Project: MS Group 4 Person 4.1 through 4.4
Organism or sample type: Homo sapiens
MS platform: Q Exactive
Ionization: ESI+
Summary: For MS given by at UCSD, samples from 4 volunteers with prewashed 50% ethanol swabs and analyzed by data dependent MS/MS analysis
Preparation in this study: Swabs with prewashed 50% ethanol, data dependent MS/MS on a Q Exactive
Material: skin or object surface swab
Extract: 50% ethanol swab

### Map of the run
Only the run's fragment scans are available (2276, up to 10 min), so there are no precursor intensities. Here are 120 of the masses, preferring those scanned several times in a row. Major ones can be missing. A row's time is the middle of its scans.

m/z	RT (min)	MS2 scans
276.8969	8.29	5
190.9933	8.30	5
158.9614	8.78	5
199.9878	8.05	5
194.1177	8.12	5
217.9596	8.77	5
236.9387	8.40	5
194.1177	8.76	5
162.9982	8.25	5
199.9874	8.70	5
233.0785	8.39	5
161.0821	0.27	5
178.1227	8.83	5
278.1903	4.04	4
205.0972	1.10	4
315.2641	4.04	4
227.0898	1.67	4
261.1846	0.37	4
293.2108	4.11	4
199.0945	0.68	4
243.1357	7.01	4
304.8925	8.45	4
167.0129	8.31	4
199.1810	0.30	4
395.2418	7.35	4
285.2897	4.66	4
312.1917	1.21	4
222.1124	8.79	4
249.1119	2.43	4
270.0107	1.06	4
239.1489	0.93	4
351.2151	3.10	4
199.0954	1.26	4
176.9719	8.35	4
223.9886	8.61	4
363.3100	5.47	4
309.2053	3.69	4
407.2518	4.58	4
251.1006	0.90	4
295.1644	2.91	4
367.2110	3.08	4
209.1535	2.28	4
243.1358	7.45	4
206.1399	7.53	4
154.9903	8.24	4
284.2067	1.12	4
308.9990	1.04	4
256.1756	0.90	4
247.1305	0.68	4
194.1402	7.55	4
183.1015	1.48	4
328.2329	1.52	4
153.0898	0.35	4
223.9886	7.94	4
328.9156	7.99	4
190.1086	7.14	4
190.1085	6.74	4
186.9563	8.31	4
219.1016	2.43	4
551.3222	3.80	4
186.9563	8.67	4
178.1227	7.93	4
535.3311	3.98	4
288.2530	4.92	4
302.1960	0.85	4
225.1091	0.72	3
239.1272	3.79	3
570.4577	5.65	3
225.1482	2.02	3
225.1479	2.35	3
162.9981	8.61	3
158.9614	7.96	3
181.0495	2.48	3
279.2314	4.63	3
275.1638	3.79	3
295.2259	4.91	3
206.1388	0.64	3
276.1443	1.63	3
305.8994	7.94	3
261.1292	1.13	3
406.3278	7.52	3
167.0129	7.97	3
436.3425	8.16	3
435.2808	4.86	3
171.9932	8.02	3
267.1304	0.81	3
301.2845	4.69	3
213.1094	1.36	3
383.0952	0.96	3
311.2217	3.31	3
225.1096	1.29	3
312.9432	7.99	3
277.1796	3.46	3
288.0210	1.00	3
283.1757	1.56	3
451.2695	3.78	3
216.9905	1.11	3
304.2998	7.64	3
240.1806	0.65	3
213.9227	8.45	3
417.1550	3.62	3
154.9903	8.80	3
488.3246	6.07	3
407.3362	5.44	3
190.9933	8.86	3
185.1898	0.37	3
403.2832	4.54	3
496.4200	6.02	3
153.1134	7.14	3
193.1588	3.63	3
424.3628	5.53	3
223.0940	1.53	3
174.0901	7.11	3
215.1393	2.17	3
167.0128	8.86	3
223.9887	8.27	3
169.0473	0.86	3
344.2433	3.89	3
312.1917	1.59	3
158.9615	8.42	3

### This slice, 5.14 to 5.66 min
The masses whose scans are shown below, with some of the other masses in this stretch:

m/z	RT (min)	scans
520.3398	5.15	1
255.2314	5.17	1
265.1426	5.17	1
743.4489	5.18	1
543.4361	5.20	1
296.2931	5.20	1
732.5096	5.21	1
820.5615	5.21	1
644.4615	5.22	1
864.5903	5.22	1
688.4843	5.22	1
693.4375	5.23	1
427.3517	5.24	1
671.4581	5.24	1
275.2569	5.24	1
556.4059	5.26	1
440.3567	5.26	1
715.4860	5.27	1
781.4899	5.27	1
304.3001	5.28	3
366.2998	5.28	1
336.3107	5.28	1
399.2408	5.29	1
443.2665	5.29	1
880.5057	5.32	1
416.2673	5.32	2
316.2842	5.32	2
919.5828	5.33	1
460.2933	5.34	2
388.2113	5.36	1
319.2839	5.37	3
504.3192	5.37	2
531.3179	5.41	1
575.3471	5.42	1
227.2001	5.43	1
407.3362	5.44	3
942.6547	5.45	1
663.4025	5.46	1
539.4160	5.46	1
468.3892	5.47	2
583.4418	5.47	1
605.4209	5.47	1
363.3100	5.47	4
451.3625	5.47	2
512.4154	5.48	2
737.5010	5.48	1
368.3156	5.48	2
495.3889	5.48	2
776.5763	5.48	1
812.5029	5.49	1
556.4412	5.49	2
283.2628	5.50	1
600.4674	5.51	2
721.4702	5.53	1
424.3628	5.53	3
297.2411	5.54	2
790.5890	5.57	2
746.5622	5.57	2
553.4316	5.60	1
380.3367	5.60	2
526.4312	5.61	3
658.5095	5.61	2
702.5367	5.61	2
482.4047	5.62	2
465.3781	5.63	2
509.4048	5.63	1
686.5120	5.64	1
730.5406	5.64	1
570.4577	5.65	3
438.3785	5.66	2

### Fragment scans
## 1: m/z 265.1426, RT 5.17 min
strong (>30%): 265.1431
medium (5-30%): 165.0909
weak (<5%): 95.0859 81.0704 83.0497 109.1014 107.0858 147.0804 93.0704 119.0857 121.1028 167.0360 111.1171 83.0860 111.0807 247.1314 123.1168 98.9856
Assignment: Neutral losses: H2O to 247.1314, C6H10O4 to 119.0857. Small ions: 123.1168 C9H15+, 119.0857 C9H11+, 111.1171 C8H15+, 111.0807 C7H11O+, 109.1014 C8H13+, 107.0858 C8H11+, 95.0859 C7H11+, 93.0704 C7H9+, 83.0860 C6H11+, 83.0497 C5H7O+, 81.0704 C6H9+.

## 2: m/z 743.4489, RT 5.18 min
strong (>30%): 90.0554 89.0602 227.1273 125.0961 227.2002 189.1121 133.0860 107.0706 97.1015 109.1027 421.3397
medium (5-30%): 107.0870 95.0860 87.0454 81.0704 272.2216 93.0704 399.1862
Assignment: Small ions: 133.0860 C6H13O3+, 125.0961 C8H13O+, 107.0706 C4H11O3+, 97.1015 C7H13+, 95.0860 C7H11+, 93.0704 C7H9+, 90.0554 C3H8NO2+, 89.0602 C4H9O2+, 81.0704 C6H9+. Commonly read as 133.0860 (polyethylene glycol unit), 89.0602 (polyethylene glycol unit), though other structures fit.

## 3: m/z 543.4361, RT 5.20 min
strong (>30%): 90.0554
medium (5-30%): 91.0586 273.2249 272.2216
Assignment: The ion is C30H59N2O6+. Confidence 0.99. Likely class: Carboxylic acids and derivatives.
Assigned peaks:
272.2216 = C15H30NO3+
90.0554 = C3H8NO2+

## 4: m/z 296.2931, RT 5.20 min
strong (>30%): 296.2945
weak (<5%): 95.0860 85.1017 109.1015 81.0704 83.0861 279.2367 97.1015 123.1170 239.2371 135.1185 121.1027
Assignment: The ion is C19H38NO+. Possibly formed in the source. Confidence 0.96.
Assigned peaks:
296.2945 = C19H38NO+ precursor
239.2371 = C16H31O+ (loss of C3H7N)
123.1170 = C9H15+
109.1015 = C8H13+
97.1015 = C7H13+
95.0860 = C7H11+
85.1017 = C6H13+
83.0861 = C6H11+
81.0704 = C6H9+

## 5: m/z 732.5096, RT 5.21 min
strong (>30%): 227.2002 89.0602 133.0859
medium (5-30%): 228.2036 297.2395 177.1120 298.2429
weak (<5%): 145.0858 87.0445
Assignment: C35H74NO14+; most likely C35H70O14 as [M+NH4]+. No structure assigned. Confidence 0.97.
Possible structures for C35H70O14 [M+NH4]+ (probability):
CCCCCCCCCCCC(=O)OCCOCCOCCOCCOCCOCCOCCOCCOCCOCCOCC(O)CO (in silico): 6%
CCCCCCCCCCCC(=O)OCCOCCOCCOCCOCCOCCOCC(O)COCCOCCOCCOCCO (in silico): 5%
CCCCCCCCCCCC(=O)OCCOCC(O)COCCOCCOCCOCCOCCOCCOCCOCCOCCO (in silico): 4%
something else: 85%
Assigned peaks:
227.2002 = C14H27O2+
177.1120 = C8H17O4+
145.0858 = C7H13O3+
133.0859 = C6H13O3+
89.0602 = C4H9O2+
87.0445 = C4H7O2+

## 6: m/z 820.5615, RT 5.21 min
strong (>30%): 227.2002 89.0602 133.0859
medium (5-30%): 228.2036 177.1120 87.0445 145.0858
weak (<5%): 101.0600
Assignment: Small ions: 133.0859 C6H13O3+, 89.0602 C4H9O2+, 87.0445 C4H7O2+. Commonly read as 133.0859 (polyethylene glycol unit), 89.0602 (polyethylene glycol unit), though other structures fit.

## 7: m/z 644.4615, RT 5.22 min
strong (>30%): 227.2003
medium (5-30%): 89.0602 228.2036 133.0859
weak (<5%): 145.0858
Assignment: C31H66NO12+; most likely C31H62O12 as [M+NH4]+. No structure assigned. Confidence 0.99.
Possible structures for C31H62O12 [M+NH4]+ (probability):
CCCCCCCCCCCC(=O)OCCOCCOCCOCCOCCOCCOCCOCCOCC(O)CO: 21%
CCCCCCCCCCCC(=O)OCCOCCOCCOCCOCC(O)COCCOCCOCCOCCO (in silico): 6%
CCCCCCCCCCCC(=O)OCCOCC(O)COCCOCCOCCOCCOCCOCCOCCO (in silico): 5%
something else: 68%
Assigned peaks:
227.2003 = C14H27O2+
145.0858 = C7H13O3+
133.0859 = C6H13O3+
89.0602 = C4H9O2+

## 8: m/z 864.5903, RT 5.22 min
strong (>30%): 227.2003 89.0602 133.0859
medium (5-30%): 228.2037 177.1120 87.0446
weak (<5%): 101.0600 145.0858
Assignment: Small ions: 133.0859 C6H13O3+, 89.0602 C4H9O2+, 87.0446 C4H7O2+. Commonly read as 133.0859 (polyethylene glycol unit), 89.0602 (polyethylene glycol unit), though other structures fit.

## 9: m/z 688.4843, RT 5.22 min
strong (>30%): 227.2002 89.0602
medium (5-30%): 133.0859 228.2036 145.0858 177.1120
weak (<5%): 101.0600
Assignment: C33H70NO13+; most likely C33H66O13 as [M+NH4]+. No structure assigned. Confidence 0.99.
Possible structures for C33H66O13 [M+NH4]+ (probability):
CCCCCCCCCCCC(=O)OCCOCCOCCOCCOCCOCC(O)COCCOCCOCCOCCO (in silico): 9%
CCCCCCCCCCCC(=O)OCCOCCOCCOCCOCCOCCOCCOCCOCCOCC(O)CO (in silico): 5%
something else: 86%
Assigned peaks:
227.2002 = C14H27O2+
177.1120 = C8H17O4+
145.0858 = C7H13O3+
133.0859 = C6H13O3+
101.0600 = C5H9O2+
89.0602 = C4H9O2+

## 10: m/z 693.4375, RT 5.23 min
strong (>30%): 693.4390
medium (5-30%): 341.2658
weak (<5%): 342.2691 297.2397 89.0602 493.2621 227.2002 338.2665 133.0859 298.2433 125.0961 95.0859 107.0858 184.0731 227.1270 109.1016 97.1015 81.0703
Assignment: Comes out with scan 9, and together they fit one molecule, C33H66O13, as [M+NH4]+ there and [M+Na]+ here. The ion is then C33H66NaO13+.
Assigned peaks:
693.4390 = C33H66NaO13+ precursor
493.2621 = C21H42NaO11+
341.2658 = C18H38NaO4+
297.2397 = C16H34NaO3+
227.2002 = C14H27O2+
227.1270 = C12H19O4+
133.0859 = C6H13O3+
125.0961 = C8H13O+
109.1016 = C8H13+
107.0858 = C8H11+
97.1015 = C7H13+
95.0859 = C7H11+
89.0602 = C4H9O2+
81.0703 = C6H9+

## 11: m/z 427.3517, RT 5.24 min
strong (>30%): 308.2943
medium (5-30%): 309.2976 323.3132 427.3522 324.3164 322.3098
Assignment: Tentatively CCCCCCCCC=CCCCCCCCC(=O)NCCN(CCO)CC(=O)O or a related isomer (C24H46N2O4, [M+H]+). Confidence 0.67. Likely class: Carboxylic acids and derivatives.
Assigned peaks:
427.3522 = C24H47N2O4+ precursor
322.3098 = C21H40NO+
308.2943 = C20H38NO+

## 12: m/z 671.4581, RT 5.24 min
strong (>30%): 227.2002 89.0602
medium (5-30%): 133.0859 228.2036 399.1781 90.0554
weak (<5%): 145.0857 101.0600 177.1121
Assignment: Elutes with scan 9, and the two masses fit one molecule, C33H66O13, as [M+NH4]+ there and [M+H]+ here. That would make the ion C33H67O13+.
Assigned peaks:
227.2002 = C14H27O2+
177.1121 = C8H17O4+
145.0857 = C7H13O3+
133.0859 = C6H13O3+
101.0600 = C5H9O2+
89.0602 = C4H9O2+

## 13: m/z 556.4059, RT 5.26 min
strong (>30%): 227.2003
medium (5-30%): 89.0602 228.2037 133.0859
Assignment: Formula candidates: C27H58NO10+, score 0.54. If right, neutral C27H54O10, [M+NH4]+. Under C27H58NO10+: assigned product ions: 227.2003 C14H27O2+, 133.0859 C6H13O3+, 89.0602 C4H9O2+.

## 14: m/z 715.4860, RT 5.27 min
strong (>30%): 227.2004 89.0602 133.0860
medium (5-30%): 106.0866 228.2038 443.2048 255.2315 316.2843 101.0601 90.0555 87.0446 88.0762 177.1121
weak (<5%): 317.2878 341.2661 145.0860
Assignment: Small ions: 133.0860 C6H13O3+, 106.0866 C4H12NO2+, 101.0601 C5H9O2+, 90.0555 C3H8NO2+, 89.0602 C4H9O2+, 88.0762 C4H10NO+, 87.0446 C4H7O2+. Commonly read as 133.0860 (polyethylene glycol unit), 89.0602 (polyethylene glycol unit), though other structures fit.

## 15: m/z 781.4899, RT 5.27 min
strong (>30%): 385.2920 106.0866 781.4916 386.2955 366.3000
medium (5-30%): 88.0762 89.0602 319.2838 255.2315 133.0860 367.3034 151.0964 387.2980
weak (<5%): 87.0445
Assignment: Small ions: 133.0860 C6H13O3+, 106.0866 C4H12NO2+, 89.0602 C4H9O2+, 88.0762 C4H10NO+. Commonly read as 89.0602 (polyethylene glycol unit), though other structures fit.

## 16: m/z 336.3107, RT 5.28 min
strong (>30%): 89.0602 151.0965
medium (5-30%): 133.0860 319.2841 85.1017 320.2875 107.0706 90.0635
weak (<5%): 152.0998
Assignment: Likely Triethylene Glycol Monododecyl Ether, CCCCCCCCCCCCOCCOCCOCCO or a close isomer (C18H38O4, [M+NH4]+). Confidence 0.72. Likely class: Organooxygen compounds.
Assigned peaks:
319.2841 = C18H39O4+ (loss of NH3)
151.0965 = C6H15O4+
107.0706 = C4H11O3+
85.1017 = C6H13+

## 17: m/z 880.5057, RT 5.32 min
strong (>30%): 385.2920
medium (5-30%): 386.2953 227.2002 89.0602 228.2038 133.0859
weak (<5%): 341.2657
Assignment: Small ions: 133.0859 C6H13O3+, 89.0602 C4H9O2+.

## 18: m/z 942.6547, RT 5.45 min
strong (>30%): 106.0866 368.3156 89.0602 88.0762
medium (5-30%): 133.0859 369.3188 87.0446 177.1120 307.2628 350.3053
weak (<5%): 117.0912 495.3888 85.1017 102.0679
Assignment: Small ions: 133.0859 C6H13O3+, 106.0866 C4H12NO2+, 89.0602 C4H9O2+, 88.0762 C4H10NO+, 87.0446 C4H7O2+. Commonly read as 133.0859 (polyethylene glycol unit), 89.0602 (polyethylene glycol unit), though other structures fit.

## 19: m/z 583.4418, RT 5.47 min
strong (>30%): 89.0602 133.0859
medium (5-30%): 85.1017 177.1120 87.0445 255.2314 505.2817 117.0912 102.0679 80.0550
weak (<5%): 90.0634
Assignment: Likely Polidocanol, CCCCCCCCCCCCOCCOCCOCCOCCOCCOCCOCCOCCOCCO or a close isomer (C30H62O10, [M+H]+). Confidence 0.82. Likely class: Organooxygen compounds.
Assigned peaks:
255.2314 = C16H31O2+
177.1120 = C8H17O4+
133.0859 = C6H13O3+
117.0912 = C6H13O2+
89.0602 = C4H9O2+
87.0445 = C4H7O2+
85.1017 = C6H13+

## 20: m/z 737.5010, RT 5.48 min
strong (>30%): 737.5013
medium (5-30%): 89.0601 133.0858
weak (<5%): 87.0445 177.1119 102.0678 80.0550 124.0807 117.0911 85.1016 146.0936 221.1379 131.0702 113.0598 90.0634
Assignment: C36H74NaO13+; most likely C36H74O13 as [M+Na]+. No structure assigned. Confidence 0.79. Likely class: Organooxygen compounds. Another ion of the same compound would help confirm this.
Assigned peaks:
737.5013 = C36H74NaO13+ precursor
221.1379 = C10H21O5+
177.1119 = C8H17O4+
133.0858 = C6H13O3+
131.0702 = C6H11O3+
117.0911 = C6H13O2+
113.0598 = C6H9O2+
89.0601 = C4H9O2+
87.0445 = C4H7O2+
85.1016 = C6H13+

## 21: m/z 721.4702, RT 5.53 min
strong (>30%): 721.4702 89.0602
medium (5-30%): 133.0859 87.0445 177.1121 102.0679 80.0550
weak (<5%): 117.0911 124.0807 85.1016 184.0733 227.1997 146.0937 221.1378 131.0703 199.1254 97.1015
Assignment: Small ions: 133.0859 C6H13O3+, 131.0703 C6H11O3+, 117.0911 C6H13O2+, 89.0602 C4H9O2+, 87.0445 C4H7O2+, 85.1016 C6H13+. Commonly read as 133.0859 (polyethylene glycol unit), 89.0602 (polyethylene glycol unit), though other structures fit.

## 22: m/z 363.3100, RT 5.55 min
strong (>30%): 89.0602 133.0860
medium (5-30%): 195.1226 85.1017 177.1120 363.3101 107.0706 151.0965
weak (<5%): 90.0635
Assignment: The ion is C20H43O5+. Confidence 1.00.
Assigned peaks:
363.3101 = C20H43O5+ precursor
195.1226 = C8H19O5+
151.0965 = C6H15O4+
107.0706 = C4H11O3+
85.1017 = C6H13+

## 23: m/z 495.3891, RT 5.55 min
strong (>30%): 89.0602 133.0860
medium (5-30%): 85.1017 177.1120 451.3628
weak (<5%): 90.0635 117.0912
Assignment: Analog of Laureth-5 (CCCCCCCCCCCCOCCOCCOCCOCCOCCO); mass difference +88.0524, +C4H8O2. Formula C26H54O8, [M+H]+. The formula is firmer than the structure.
Assigned peaks:
177.1120 = C8H17O4+
133.0860 = C6H13O3+
117.0912 = C6H13O2+
89.0602 = C4H9O2+
85.1017 = C6H13+

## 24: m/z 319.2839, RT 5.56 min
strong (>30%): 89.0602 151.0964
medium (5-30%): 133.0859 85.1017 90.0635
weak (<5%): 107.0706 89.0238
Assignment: This mass peaks at the same time as that of scan 16, and the two masses fit one molecule, C18H38O4, as [M+NH4]+ there and [M+H]+ here. Formula C18H38O4, ion [M+H]+. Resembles Triethylene Glycol Monododecyl Ether (CCCCCCCCCCCCOCCOCCOCCO) but not peak for peak; possibly an isomer. Branching and double-bond position are not determined by this spectrum.
Assigned peaks:
151.0964 = C6H15O4+
107.0706 = C4H11O3+
85.1017 = C6H13+

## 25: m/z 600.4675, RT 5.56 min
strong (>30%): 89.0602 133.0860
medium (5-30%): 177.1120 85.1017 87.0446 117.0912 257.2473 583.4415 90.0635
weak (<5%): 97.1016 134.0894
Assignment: Comes out with scan 19, and the two masses fit one molecule, C30H62O10, as [M+H]+ there and [M+NH4]+ here. That would make the ion C30H66NO10+.
Possible structures for C30H62O10 [M+NH4]+ (probability):
CCCCCCCCCCOCC(C)OCC(C)OCCOCCOCCOCCOCCOCCOCCO: 51%
Polidocanol, CCCCCCCCCCCCOCCOCCOCCOCCOCCOCCOCCOCCOCCO: 3%
something else: 46%
Assigned peaks:
583.4415 = C30H63O10+ (loss of NH3)
257.2473 = C16H33O2+
177.1120 = C8H17O4+
133.0860 = C6H13O3+
117.0912 = C6H13O2+
97.1016 = C7H13+
89.0602 = C4H9O2+
87.0446 = C4H7O2+
85.1017 = C6H13+

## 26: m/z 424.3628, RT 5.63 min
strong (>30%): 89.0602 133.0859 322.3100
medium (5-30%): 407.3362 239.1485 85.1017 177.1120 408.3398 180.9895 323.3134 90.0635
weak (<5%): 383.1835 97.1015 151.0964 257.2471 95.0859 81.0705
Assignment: The ion is C22H50NO6+. Confidence 1.00.
Assigned peaks:
407.3362 = C22H47O6+ (loss of NH3)
322.3100 = C21H40NO+
239.1485 = C10H23O6+
151.0964 = C6H15O4+
97.1015 = C7H13+
95.0859 = C7H11+
85.1017 = C6H13+
81.0705 = C6H9+

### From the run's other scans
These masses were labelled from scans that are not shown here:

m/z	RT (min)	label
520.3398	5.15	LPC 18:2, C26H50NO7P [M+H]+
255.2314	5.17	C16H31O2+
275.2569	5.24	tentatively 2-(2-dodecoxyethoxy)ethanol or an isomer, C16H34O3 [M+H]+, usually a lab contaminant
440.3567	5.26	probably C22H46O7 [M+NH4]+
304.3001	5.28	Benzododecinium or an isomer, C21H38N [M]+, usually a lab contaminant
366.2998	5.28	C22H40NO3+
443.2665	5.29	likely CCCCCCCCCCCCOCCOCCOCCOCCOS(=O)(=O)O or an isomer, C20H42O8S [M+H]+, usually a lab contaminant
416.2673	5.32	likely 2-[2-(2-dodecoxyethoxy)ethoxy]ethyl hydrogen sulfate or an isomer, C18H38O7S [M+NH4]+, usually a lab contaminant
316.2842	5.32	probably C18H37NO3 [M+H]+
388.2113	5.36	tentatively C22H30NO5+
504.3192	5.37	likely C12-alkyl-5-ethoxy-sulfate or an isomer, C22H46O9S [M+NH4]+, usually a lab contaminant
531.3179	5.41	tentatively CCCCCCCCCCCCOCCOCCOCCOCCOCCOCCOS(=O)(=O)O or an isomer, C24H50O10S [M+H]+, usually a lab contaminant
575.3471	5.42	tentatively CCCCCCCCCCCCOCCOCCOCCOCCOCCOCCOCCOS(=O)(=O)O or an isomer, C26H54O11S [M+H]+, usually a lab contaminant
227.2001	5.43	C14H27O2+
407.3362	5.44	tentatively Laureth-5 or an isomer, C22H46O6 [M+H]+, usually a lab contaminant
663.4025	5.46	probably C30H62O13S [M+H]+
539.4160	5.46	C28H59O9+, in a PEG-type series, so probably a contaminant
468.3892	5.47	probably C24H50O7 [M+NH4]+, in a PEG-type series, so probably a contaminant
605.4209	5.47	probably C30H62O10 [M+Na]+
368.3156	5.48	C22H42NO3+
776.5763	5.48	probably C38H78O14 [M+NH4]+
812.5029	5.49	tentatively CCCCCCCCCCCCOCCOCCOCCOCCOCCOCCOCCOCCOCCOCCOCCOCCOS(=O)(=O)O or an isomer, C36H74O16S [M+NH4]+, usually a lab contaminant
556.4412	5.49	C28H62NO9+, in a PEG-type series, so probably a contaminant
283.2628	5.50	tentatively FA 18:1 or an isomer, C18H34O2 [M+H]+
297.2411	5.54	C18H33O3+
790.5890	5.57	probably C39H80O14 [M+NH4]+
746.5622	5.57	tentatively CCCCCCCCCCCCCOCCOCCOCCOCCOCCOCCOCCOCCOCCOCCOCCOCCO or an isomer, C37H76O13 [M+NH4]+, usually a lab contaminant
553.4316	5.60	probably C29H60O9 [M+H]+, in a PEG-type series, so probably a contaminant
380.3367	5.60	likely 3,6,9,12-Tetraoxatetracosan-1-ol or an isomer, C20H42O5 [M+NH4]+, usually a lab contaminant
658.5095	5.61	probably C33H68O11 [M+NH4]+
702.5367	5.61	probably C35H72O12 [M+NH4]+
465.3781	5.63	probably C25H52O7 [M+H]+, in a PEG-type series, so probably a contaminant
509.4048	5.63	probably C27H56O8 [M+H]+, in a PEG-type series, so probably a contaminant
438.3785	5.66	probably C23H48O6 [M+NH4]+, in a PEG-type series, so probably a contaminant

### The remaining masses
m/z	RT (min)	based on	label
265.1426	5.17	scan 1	unassigned
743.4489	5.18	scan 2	unassigned
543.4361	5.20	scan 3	C30H59N2O6+
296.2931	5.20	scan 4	probably C19H38NO+
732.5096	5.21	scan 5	probably C35H70O14 [M+NH4]+
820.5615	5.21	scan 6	unassigned
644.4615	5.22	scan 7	probably C31H62O12 [M+NH4]+
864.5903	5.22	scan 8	unassigned
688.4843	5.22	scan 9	probably C33H66O13 [M+NH4]+
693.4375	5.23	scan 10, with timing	probably [M+Na]+ of the molecule that gives 688.4843 (C33H66O13)
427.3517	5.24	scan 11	tentatively CCCCCCCCC=CCCCCCCCC(=O)NCCN(CCO)CC(=O)O or an isomer, C24H46N2O4 [M+H]+, usually a lab contaminant
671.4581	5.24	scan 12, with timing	probably [M+H]+ of the molecule that gives 688.4843 (C33H66O13)
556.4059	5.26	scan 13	unassigned
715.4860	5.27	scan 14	unassigned
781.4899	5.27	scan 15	unassigned
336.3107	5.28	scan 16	likely Triethylene Glycol Monododecyl Ether or an isomer, C18H38O4 [M+NH4]+, usually a lab contaminant
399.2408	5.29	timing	probably [M+H]+ of the molecule that gives 416.2673 (C18H38O7S), usually a lab contaminant
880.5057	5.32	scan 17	unassigned
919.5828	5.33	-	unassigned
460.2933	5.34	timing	probably [M+NH4]+ of the molecule that gives 443.2665 (likely CCCCCCCCCCCCOCCOCCOCCOCCOS(=O)(=O)O or an isomer), usually a lab contaminant
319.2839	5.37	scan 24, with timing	probably [M+H]+ of the molecule that gives 336.3107 (likely Triethylene Glycol Monododecyl Ether or an isomer), usually a lab contaminant
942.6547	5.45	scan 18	unassigned
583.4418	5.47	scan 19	likely Polidocanol or an isomer, C30H62O10 [M+H]+, usually a lab contaminant
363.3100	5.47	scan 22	C20H43O5+, in a PEG-type series, so probably a contaminant
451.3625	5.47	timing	probably [M+H]+ of the molecule that gives 468.3892 (C24H50O7), in a PEG-type series, so probably a contaminant
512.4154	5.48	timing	probably [M+NH4]+ of the molecule that gives 495.3889 (C26H54O8), in a PEG-type series, so probably a contaminant
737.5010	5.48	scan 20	probably C36H74O13 [M+Na]+
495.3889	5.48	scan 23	probably C26H54O8 [M+H]+, in a PEG-type series, so probably a contaminant
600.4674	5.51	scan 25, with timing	probably [M+NH4]+ of the molecule that gives 583.4418 (likely Polidocanol or an isomer), usually a lab contaminant
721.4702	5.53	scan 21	unassigned
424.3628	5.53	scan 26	C22H50NO6+, in a PEG-type series, so probably a contaminant
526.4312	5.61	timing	probably [M+NH4]+ of the molecule that gives 509.4048 (C27H56O8), in a PEG-type series, so probably a contaminant
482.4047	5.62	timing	probably [M+NH4]+ of the molecule that gives 465.3781 (C25H52O7), in a PEG-type series, so probably a contaminant
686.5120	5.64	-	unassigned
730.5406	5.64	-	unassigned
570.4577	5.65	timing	probably [M+NH4]+ of the molecule that gives 553.4316 (C29H60O9), in a PEG-type series, so probably a contaminant

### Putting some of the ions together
- At 5.22 min, 3 masses probably come from one molecule, C33H66O13: 688.4843 [M+NH4]+, 671.4581 [M+H]+ and 693.4375 [M+Na]+.
- At 5.28 min, 2 masses probably come from one molecule, likely Triethylene Glycol Monododecyl Ether or an isomer (C18H38O4), usually a lab contaminant: 336.3107 [M+NH4]+ and 319.2839 [M+H]+.
- At 5.29 min, 2 masses probably come from one molecule, likely CCCCCCCCCCCCOCCOCCOCCOCCOS(=O)(=O)O or an isomer (C20H42O8S), usually a lab contaminant: 443.2665 [M+H]+ and 460.2933 [M+NH4]+.
- At 5.32 min, 2 masses probably come from one molecule, likely 2-[2-(2-dodecoxyethoxy)ethoxy]ethyl hydrogen sulfate or an isomer (C18H38O7S), usually a lab contaminant: 416.2673 [M+NH4]+ and 399.2408 [M+H]+.
- At 5.47 min, 2 masses probably come from one molecule, C24H50O7, in a PEG-type series, so probably a contaminant: 468.3892 [M+NH4]+ and 451.3625 [M+H]+.
- At 5.47 min, 2 masses probably come from one molecule, likely Polidocanol or an isomer (C30H62O10), usually a lab contaminant: 583.4418 [M+H]+ and 600.4674 [M+NH4]+.
- At 5.48 min, 2 masses probably come from one molecule, C26H54O8, in a PEG-type series, so probably a contaminant: 495.3889 [M+H]+ and 512.4154 [M+NH4]+.
- At 5.60 min, 2 masses probably come from one molecule, C29H60O9, in a PEG-type series, so probably a contaminant: 553.4316 [M+H]+ and 570.4577 [M+NH4]+.
- At 5.63 min, 2 masses probably come from one molecule, C25H52O7, in a PEG-type series, so probably a contaminant: 465.3781 [M+H]+ and 482.4047 [M+NH4]+.
- At 5.63 min, 2 masses probably come from one molecule, C27H56O8, in a PEG-type series, so probably a contaminant: 509.4048 [M+H]+ and 526.4312 [M+NH4]+.